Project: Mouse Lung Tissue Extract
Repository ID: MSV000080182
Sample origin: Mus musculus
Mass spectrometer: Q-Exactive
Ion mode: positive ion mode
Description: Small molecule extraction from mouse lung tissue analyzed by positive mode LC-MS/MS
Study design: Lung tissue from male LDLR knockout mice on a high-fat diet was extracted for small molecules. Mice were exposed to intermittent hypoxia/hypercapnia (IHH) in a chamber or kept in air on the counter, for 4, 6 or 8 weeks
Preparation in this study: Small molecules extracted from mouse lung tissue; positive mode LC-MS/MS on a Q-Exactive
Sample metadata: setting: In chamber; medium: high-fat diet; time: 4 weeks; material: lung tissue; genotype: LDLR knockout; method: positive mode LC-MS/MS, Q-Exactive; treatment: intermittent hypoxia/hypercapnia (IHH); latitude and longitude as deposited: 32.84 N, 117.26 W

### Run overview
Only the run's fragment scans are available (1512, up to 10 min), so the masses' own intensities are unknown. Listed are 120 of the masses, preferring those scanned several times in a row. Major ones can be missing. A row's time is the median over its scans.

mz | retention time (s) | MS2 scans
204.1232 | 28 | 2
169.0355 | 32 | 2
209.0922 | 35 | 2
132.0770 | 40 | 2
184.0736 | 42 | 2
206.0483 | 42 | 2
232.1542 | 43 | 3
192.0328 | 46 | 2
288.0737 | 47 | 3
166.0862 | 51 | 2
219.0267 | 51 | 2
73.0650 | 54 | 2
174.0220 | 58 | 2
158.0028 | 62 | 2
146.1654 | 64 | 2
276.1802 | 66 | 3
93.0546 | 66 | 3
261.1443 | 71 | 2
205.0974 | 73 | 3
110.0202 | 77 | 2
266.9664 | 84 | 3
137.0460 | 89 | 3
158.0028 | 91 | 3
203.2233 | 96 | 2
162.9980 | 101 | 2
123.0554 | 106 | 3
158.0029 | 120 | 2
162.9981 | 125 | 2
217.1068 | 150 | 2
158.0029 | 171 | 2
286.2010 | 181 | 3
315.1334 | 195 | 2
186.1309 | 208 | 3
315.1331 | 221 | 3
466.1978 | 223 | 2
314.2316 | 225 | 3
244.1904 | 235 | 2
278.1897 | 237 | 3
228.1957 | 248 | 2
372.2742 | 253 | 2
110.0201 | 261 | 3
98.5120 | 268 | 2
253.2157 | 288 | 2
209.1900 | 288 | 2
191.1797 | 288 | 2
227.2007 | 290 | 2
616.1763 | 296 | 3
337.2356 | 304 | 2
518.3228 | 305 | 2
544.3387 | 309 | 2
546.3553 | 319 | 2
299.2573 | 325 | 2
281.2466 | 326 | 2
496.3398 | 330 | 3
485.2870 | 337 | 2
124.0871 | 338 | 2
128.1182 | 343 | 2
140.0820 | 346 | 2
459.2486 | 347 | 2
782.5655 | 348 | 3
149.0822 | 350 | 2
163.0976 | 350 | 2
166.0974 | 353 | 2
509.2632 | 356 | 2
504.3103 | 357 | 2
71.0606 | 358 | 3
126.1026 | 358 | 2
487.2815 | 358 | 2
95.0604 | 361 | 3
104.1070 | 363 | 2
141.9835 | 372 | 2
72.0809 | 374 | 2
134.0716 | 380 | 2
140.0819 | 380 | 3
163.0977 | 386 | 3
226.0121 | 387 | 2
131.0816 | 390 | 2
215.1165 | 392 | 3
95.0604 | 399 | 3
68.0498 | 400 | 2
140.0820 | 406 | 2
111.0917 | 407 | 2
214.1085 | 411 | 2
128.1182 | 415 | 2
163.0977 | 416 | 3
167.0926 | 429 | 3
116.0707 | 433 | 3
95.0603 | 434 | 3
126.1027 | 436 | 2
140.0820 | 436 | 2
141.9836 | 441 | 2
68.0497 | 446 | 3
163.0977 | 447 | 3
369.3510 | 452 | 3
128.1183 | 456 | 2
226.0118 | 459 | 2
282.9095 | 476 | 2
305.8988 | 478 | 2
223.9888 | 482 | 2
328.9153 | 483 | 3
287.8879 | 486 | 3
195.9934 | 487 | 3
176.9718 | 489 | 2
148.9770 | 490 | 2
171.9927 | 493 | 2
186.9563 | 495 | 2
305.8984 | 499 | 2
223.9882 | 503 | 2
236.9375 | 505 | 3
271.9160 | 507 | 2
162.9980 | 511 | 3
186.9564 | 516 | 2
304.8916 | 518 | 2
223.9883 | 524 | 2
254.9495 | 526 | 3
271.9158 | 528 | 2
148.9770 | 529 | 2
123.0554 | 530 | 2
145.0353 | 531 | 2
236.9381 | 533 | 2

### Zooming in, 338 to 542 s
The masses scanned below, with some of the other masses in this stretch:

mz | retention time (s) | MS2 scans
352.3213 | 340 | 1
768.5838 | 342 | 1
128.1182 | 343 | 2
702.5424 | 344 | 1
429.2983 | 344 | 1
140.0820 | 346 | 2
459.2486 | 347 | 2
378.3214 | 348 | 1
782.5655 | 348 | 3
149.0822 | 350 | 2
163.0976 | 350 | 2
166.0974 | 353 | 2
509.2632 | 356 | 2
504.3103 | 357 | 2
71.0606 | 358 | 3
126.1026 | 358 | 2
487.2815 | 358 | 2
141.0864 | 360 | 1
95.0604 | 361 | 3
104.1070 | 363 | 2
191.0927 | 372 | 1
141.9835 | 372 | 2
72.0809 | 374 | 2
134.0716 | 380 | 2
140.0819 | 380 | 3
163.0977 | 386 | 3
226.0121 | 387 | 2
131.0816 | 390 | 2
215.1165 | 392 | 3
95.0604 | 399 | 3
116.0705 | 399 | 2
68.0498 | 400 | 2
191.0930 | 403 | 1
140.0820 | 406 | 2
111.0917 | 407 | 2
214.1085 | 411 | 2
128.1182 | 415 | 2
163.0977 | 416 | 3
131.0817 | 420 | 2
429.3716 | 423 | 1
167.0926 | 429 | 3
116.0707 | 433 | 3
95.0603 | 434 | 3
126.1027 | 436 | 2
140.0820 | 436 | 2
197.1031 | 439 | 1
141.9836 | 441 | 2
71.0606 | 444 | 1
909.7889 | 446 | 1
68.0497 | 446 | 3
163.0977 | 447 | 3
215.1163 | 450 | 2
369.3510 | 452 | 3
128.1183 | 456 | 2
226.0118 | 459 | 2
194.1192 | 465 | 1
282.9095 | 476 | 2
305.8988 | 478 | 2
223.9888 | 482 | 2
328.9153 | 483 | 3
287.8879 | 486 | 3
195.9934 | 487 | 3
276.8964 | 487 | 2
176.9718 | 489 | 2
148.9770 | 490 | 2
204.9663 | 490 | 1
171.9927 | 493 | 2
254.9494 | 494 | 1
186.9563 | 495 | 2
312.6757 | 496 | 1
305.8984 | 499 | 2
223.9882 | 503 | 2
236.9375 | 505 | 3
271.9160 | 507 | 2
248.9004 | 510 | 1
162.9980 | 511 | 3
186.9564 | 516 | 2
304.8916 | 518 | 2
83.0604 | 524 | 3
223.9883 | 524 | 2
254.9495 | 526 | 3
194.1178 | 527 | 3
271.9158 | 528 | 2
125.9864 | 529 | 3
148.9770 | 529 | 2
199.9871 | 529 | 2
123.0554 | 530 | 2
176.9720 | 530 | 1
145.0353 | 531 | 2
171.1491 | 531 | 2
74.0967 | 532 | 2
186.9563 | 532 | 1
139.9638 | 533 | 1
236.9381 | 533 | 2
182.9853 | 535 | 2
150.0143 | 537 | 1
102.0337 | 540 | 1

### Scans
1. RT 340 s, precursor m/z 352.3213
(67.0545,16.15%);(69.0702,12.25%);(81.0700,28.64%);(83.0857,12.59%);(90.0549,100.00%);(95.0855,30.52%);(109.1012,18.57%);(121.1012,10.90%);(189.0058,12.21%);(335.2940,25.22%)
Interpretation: Ion formula C22H42NO2+; adduct and structure open.
Peak formulas, by exact mass:
67.0545 C5H7+
69.0702 C5H9+
81.0700 C6H9+
83.0857 C6H11+
90.0549 C3H8NO2+
95.0855 C7H11+
109.1012 C8H13+
121.1012 C9H13+
335.2940 C22H39O2+ (loss of NH3)

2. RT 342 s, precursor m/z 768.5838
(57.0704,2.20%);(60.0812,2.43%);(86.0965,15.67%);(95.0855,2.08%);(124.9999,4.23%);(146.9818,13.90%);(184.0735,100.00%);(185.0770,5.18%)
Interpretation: Ion formula C44H83NO7P+; adduct and structure open. Class: Glycerophospholipids.
Peak formulas, by exact mass:
86.0965 C5H12N+
124.9999 C2H6O4P+
184.0735 C5H15NO4P+

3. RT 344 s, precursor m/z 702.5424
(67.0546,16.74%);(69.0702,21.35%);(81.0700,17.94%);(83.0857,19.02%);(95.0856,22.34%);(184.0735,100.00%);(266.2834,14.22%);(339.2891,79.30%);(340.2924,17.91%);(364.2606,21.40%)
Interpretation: Ion formula C39H77NO7P+; adduct and structure open. Class: Glycerophospholipids.
Peak formulas, by exact mass:
67.0546 C5H7+
69.0702 C5H9+
81.0700 C6H9+
83.0857 C6H11+
95.0856 C7H11+
184.0735 C5H15NO4P+
266.2834 C18H36N+
339.2891 C21H39O3+
364.2606 C18H39NO4P+

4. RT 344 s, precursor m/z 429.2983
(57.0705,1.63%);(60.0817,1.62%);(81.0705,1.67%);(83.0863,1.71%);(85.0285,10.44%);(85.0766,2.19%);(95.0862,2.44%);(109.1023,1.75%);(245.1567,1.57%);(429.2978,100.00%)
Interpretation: Best ion formula, uncertain: C25H42NaO4+. Another ion of the same compound would help confirm this.
Peak formulas, by exact mass:
57.0705 C4H9+
81.0705 C6H9+
83.0863 C6H11+
85.0285 C4H5O2+
95.0862 C7H11+
109.1023 C8H13+
429.2978 precursor

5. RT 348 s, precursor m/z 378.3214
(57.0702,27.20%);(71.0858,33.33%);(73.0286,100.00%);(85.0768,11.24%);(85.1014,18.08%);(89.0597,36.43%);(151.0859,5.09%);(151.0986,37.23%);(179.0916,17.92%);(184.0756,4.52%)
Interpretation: Ion formula C20H44NO5+; adduct and structure open.
Peak formulas, by exact mass:
57.0702 C4H9+
71.0858 C5H11+
73.0286 C3H5O2+
85.1014 C6H13+
151.0986 C9H13NO+•
179.0916 C7H15O5+

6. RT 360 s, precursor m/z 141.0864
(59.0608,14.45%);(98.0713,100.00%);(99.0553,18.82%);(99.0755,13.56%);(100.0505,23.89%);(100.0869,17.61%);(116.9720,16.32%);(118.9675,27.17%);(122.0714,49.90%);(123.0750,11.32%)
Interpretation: Unknown.

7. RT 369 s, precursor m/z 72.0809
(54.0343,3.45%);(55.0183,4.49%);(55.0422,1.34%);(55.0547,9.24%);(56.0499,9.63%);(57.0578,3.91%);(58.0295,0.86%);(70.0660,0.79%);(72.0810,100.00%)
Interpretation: C4H10N+; most likely C4H9N as [M+H]+. No structure assigned.
Peak formulas, by exact mass:
55.0547 C4H7+ (loss of NH3)
56.0499 C3H6N+ (loss of CH4)
72.0810 precursor
Possible structures for C4H9N [M+H]+ (probability):
Pyrrolidine, C1CCNC1: 0.26
3-Buten-1-amine, C=CCCN: 0.08
cyclopropyl(methanidyl)azanium, [CH2-][NH2+]C1CC1: 0.03
other: 0.63

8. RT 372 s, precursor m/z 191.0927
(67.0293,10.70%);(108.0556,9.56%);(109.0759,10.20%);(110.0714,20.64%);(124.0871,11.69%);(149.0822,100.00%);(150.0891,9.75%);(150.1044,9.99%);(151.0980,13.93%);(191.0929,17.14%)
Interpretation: C9H11N4O+; most likely C9H10N4O as [M+H]+. No structure assigned.
Peak formulas, by exact mass:
67.0293 C3H3N2+
108.0556 C5H6N3+ (loss of C4H5NO)
109.0759 C6H9N2+ (loss of C3H2N2O)
110.0714 C5H8N3+ (loss of C4H3NO)
124.0871 C6H10N3+ (loss of C3HNO)
149.0822 C7H9N4+ (loss of C2H2O)
191.0929 precursor

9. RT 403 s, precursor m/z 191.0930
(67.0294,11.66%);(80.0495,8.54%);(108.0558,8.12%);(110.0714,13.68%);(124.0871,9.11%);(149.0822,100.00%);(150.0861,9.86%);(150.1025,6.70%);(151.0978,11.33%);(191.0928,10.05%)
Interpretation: C9H11N4O+; most likely C9H10N4O as [M+H]+. No structure assigned.
Peak formulas, by exact mass:
67.0294 C3H3N2+
80.0495 C5H6N+
108.0558 C5H6N3+ (loss of C4H5NO)
110.0714 C5H8N3+ (loss of C4H3NO)
124.0871 C6H10N3+ (loss of C3HNO)
149.0822 C7H9N4+ (loss of C2H2O)
191.0928 precursor

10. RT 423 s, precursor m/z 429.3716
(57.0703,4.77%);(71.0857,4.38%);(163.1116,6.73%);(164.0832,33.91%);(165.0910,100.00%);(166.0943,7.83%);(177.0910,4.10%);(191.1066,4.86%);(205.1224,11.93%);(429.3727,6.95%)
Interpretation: Ion formula C29H49O2+; adduct and structure open. Class: Prenol lipids.
Peak formulas, by exact mass:
57.0703 C4H9+
71.0857 C5H11+
163.1116 C11H15O+
164.0832 C10H12O2+•
165.0910 C10H13O2+
177.0910 C11H13O2+
191.1066 C12H15O2+
205.1224 C13H17O2+
429.3727 precursor
Possible structures for C29H48O2 [M+H]+ (probability):
Cc1c(C)c2c(c(C)c1O)CCC(C)(C=CCC(C)CCCC(C)CCCC(C)C)O2: 0.26
other: 0.74

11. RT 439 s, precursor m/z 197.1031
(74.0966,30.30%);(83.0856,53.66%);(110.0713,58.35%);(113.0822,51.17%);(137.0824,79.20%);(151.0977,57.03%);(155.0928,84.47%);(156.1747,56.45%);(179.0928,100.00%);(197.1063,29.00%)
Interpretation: C8H13N4O2+; most likely C8H12N4O2 as [M+H]+. No structure assigned.
Peak formulas, by exact mass:
83.0856 C6H11+
110.0713 C5H8N3+ (loss of C3H5NO2)
113.0822 C4H9N4+ (loss of C4H4O2)
137.0824 C6H9N4+ (loss of C2H4O2)
151.0977 C7H11N4+ (loss of CH2O2)
155.0928 C6H11N4O+ (loss of C2H2O)
179.0928 C8H11N4O+ (loss of H2O)

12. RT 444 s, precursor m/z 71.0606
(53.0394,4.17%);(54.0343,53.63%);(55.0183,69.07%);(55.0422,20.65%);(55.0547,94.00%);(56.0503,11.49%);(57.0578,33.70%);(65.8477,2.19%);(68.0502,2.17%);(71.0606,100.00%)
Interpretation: C3H7N2+; most likely C3H6N2 as [M+H]+. No structure assigned.

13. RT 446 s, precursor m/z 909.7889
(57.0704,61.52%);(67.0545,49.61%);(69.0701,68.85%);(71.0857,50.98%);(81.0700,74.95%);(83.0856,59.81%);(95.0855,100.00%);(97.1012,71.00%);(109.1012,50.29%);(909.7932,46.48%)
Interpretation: C57H106NaO6+; most likely C57H106O6 as [M+Na]+. No structure assigned. Class: Glycerolipids.
Peak formulas, by exact mass:
57.0704 C4H9+
67.0545 C5H7+
69.0701 C5H9+
71.0857 C5H11+
81.0700 C6H9+
83.0856 C6H11+
95.0855 C7H11+
97.1012 C7H13+
109.1012 C8H13+
909.7932 precursor

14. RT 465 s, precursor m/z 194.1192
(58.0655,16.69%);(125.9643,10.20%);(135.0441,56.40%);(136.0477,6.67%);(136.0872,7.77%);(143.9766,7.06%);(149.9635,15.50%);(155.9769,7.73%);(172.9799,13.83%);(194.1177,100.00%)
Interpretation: By mass alone: 58.0655 C3H8N+.

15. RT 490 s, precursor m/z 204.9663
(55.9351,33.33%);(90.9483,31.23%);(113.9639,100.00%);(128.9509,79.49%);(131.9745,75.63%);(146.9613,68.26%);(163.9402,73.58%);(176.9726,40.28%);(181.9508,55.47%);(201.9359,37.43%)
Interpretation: Likely inorganic or metal-containing ion.

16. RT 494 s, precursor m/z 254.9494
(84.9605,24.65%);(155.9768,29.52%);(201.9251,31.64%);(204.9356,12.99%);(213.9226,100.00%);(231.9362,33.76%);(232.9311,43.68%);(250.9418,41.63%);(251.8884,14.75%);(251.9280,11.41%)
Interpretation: Likely inorganic or metal-containing ion.

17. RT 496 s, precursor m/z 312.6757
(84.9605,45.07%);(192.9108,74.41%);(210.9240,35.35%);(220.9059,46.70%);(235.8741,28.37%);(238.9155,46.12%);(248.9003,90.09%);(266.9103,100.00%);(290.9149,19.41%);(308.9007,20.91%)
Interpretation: Likely inorganic or metal-containing ion.

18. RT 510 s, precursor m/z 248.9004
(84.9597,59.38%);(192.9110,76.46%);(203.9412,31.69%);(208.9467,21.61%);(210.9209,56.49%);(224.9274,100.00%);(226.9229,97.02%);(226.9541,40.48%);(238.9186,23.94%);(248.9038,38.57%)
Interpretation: Likely inorganic or metal-containing ion.

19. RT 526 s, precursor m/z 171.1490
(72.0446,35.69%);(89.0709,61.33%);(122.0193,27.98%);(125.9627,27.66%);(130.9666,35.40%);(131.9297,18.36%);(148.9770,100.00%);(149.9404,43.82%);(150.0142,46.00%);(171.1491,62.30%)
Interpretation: Ion formula C9H19N2O+; adduct and structure open. This scan alone may not settle the call. Some main peaks are unassigned, so the spectrum may be mixed.

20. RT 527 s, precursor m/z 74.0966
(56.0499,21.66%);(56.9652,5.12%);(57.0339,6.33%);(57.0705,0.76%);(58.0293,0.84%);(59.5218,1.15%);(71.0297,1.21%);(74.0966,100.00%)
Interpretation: Best ion formula, uncertain: C4H12N+.

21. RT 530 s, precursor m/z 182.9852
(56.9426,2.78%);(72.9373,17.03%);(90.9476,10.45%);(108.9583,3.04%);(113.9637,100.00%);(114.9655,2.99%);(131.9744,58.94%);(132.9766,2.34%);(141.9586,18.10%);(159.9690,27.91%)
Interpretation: Likely inorganic or metal-containing ion.

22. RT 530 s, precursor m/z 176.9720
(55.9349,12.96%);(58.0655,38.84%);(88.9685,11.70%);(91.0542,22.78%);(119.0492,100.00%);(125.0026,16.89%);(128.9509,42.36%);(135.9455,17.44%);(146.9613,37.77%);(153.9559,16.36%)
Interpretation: Likely inorganic or metal-containing ion.

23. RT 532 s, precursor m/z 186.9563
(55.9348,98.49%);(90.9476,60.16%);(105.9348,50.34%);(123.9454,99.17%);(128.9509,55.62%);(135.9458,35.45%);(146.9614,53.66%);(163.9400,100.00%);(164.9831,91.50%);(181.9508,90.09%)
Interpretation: Likely inorganic or metal-containing ion.

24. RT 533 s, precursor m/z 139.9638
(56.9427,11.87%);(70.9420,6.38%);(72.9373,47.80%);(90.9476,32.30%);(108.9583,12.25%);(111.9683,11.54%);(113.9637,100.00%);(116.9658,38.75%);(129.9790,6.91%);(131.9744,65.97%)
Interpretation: Likely inorganic or metal-containing ion.

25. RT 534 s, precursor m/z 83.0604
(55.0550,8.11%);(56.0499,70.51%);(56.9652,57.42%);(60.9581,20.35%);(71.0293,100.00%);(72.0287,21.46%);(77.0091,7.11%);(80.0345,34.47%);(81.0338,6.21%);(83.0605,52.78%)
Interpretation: Best ion formula, uncertain: C4H7N2+. The call may need more than this one scan. Some main peaks are unassigned, so the spectrum may be mixed.

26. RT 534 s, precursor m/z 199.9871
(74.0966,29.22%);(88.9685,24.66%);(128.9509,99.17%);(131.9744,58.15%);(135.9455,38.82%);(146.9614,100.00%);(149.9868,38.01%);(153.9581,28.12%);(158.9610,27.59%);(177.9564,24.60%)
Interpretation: Likely inorganic or metal-containing ion.

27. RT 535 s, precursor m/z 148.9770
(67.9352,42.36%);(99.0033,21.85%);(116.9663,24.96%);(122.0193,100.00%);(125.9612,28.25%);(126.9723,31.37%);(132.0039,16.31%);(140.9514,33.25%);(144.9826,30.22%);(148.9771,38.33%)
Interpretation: Likely inorganic or metal-containing ion.

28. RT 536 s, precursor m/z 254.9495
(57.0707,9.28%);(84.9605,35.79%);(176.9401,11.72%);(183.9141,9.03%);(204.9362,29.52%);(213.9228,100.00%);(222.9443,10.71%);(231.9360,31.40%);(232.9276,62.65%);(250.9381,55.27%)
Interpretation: Likely inorganic or metal-containing ion.

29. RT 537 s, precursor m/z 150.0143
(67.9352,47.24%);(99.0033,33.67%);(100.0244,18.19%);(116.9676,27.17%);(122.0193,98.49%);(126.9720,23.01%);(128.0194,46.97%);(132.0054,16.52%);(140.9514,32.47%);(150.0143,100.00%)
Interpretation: Likely inorganic or metal-containing ion. This scan alone may not settle the call.

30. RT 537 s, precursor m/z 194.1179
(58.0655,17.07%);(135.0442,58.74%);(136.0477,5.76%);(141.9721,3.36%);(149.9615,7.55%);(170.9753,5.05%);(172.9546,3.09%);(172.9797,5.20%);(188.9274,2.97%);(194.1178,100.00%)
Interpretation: Best ion formula, uncertain: C11H16NO2+.
Peak formulas, by exact mass:
58.0655 C3H8N+
135.0442 C8H7O2+ (loss of C3H9N)
194.1178 precursor
Possible structures for C11H16NO2 [M]+ (probability):
(3-carboxyphenyl)methyl-trimethylazanium, C[N+](C)(C)Cc1cccc(C(=O)O)c1: 0.35
(4-carboxyphenyl)methyl-trimethylazanium, C[N+](C)(C)Cc1ccc(C(=O)O)cc1: 0.05
other: 0.60

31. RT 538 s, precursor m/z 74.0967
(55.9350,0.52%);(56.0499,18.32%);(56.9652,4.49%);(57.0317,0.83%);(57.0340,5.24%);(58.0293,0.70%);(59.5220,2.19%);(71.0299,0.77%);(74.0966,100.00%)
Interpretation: Best ion formula, uncertain: C4H12N+. This scan alone may not settle the call.

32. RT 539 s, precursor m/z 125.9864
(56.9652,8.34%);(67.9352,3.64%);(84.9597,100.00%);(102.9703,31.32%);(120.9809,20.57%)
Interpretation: Probably not a sample metabolite as such: calcium adduct ion, CaC3H4NO2+.

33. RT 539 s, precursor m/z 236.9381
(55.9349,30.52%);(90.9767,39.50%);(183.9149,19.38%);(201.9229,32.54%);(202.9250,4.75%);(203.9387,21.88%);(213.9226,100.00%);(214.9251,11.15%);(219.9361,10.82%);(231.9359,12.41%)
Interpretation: Likely inorganic or metal-containing ion.

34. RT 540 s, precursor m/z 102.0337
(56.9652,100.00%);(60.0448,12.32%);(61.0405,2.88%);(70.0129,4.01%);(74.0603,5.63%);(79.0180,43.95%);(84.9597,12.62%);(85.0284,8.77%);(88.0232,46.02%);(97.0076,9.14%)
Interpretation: No confident match or formula.

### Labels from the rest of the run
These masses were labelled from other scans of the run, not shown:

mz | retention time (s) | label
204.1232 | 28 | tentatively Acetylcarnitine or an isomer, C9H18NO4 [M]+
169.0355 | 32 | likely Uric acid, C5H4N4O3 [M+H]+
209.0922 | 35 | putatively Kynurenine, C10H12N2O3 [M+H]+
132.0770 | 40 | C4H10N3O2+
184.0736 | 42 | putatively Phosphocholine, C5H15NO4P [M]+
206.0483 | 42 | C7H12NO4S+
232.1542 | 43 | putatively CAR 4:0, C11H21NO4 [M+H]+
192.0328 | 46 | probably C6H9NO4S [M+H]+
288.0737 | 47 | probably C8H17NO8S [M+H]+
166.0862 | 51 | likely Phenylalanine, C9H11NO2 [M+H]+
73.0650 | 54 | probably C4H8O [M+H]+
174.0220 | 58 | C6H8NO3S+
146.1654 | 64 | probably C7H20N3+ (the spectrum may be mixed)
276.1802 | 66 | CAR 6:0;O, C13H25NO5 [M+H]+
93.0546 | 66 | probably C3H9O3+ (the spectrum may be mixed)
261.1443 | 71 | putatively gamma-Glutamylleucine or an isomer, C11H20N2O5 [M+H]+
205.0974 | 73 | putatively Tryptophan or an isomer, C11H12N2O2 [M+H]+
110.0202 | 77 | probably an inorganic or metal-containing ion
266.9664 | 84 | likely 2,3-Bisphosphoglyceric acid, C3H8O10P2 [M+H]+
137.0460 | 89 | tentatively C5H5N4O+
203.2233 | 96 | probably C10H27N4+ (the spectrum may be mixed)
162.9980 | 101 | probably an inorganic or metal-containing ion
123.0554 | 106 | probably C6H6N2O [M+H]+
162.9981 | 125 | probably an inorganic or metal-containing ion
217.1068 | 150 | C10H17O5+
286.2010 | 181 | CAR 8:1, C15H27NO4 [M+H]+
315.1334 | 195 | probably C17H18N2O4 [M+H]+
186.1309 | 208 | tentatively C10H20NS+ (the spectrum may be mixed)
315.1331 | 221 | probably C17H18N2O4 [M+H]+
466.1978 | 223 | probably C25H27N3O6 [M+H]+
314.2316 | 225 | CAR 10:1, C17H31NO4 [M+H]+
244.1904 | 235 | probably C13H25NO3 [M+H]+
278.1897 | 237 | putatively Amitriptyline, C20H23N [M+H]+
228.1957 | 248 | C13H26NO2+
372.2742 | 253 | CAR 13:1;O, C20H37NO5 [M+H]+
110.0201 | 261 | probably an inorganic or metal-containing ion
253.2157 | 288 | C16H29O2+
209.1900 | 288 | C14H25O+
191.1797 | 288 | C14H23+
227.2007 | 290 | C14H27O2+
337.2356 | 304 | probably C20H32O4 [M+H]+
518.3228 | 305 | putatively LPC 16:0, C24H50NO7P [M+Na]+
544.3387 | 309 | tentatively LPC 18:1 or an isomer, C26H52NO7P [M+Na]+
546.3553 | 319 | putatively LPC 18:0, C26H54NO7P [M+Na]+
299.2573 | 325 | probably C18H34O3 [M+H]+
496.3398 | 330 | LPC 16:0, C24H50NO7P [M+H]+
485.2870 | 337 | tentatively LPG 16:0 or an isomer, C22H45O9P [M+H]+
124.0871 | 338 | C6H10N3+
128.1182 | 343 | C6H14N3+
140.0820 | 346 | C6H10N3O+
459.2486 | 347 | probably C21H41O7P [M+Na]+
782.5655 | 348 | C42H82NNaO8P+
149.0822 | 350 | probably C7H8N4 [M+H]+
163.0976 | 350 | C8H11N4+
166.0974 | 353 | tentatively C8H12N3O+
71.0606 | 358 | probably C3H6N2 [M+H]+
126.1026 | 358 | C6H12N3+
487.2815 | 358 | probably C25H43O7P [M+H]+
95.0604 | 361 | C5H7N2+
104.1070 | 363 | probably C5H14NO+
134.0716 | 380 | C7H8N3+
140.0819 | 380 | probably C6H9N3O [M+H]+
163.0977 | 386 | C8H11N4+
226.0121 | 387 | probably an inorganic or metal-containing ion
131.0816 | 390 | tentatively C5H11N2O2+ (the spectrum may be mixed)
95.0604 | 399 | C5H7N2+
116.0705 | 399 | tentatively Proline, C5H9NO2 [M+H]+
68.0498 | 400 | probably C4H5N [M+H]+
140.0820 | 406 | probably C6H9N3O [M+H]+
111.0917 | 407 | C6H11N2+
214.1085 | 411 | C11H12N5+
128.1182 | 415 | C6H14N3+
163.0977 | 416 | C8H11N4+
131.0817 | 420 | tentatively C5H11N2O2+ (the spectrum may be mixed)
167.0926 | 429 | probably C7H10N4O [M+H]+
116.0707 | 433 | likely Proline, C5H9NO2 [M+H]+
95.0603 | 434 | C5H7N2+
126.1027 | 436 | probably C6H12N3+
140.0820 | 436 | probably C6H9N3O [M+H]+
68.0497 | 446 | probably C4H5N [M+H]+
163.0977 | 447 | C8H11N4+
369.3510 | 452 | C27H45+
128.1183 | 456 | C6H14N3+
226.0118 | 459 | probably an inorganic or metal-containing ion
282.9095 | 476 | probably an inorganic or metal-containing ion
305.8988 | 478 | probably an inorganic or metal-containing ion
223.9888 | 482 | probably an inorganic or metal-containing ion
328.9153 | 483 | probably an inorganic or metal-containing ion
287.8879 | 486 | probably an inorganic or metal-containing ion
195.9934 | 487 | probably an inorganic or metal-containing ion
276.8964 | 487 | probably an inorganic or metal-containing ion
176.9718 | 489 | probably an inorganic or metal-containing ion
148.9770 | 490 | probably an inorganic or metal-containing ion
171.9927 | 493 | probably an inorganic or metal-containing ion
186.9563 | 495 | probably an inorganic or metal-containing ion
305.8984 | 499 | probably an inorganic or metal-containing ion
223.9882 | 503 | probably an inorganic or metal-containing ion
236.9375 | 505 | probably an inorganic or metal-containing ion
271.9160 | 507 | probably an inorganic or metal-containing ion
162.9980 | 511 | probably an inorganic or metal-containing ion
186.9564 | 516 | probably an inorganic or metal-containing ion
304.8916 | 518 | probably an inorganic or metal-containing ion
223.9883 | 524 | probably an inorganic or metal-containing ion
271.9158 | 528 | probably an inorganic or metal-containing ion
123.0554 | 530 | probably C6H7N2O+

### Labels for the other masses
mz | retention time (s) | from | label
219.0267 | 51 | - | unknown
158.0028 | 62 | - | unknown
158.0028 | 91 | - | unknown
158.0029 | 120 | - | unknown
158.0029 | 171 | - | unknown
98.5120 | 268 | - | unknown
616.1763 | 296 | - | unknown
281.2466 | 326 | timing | probably [M+H-H2O]+ of the molecule that gives 299.2573 (C18H34O3)
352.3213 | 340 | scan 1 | C22H42NO2+
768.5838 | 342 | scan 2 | C44H83NO7P+
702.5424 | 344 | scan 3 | C39H77NO7P+
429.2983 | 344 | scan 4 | tentatively C25H42NaO4+
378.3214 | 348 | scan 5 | C20H44NO5+
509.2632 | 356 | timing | probably [M+Na]+ of the molecule that gives 487.2815 (C25H43O7P)
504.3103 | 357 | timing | probably [M+NH4]+ of the molecule that gives 487.2815 (C25H43O7P)
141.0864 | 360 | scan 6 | unknown
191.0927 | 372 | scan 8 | probably C9H10N4O [M+H]+
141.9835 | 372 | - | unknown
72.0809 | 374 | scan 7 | probably C4H9N [M+H]+
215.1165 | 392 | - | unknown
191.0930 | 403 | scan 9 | probably C9H10N4O [M+H]+
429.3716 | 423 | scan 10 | C29H49O2+
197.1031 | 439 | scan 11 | probably C8H12N4O2 [M+H]+
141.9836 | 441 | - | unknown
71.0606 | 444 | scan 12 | probably C3H6N2 [M+H]+
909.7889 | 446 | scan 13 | probably C57H106O6 [M+Na]+
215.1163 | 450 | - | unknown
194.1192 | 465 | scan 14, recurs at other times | unknown (perhaps background, or a peak's tail)
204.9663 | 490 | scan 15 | probably an inorganic or metal-containing ion
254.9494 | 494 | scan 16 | probably an inorganic or metal-containing ion
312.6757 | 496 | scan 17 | probably an inorganic or metal-containing ion
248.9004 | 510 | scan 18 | probably an inorganic or metal-containing ion
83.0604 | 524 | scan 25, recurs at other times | tentatively C4H7N2+ (the spectrum may be mixed) (perhaps background, or a peak's tail)
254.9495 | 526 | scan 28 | probably an inorganic or metal-containing ion
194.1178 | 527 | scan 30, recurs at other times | tentatively C11H16NO2+ (perhaps background, or a peak's tail)
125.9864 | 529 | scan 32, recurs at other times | probably a calcium adduct ion (perhaps background, or a peak's tail)
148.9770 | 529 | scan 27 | probably an inorganic or metal-containing ion
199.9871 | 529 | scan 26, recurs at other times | probably an inorganic or metal-containing ion (perhaps background, or a peak's tail)
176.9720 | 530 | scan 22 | probably an inorganic or metal-containing ion
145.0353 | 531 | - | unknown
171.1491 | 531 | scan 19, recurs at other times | probably C9H19N2O+ (the spectrum may be mixed) (perhaps background, or a peak's tail)
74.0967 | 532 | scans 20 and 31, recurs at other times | tentatively C4H12N+ (perhaps background, or a peak's tail)
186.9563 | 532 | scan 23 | probably an inorganic or metal-containing ion
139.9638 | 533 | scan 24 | probably an inorganic or metal-containing ion
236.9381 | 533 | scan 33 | probably an inorganic or metal-containing ion
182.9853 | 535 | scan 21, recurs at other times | probably an inorganic or metal-containing ion (perhaps background, or a peak's tail)
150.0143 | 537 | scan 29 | probably an inorganic or metal-containing ion
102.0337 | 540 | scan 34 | unknown

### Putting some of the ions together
- At 325 s, 2 masses probably come from one molecule, C18H34O3: 299.2573 [M+H]+ and 281.2466 [M+H-H2O]+.
- At 358 s, 3 masses probably come from one molecule, C25H43O7P: 487.2815 [M+H]+, 509.2632 [M+Na]+ and 504.3103 [M+NH4]+.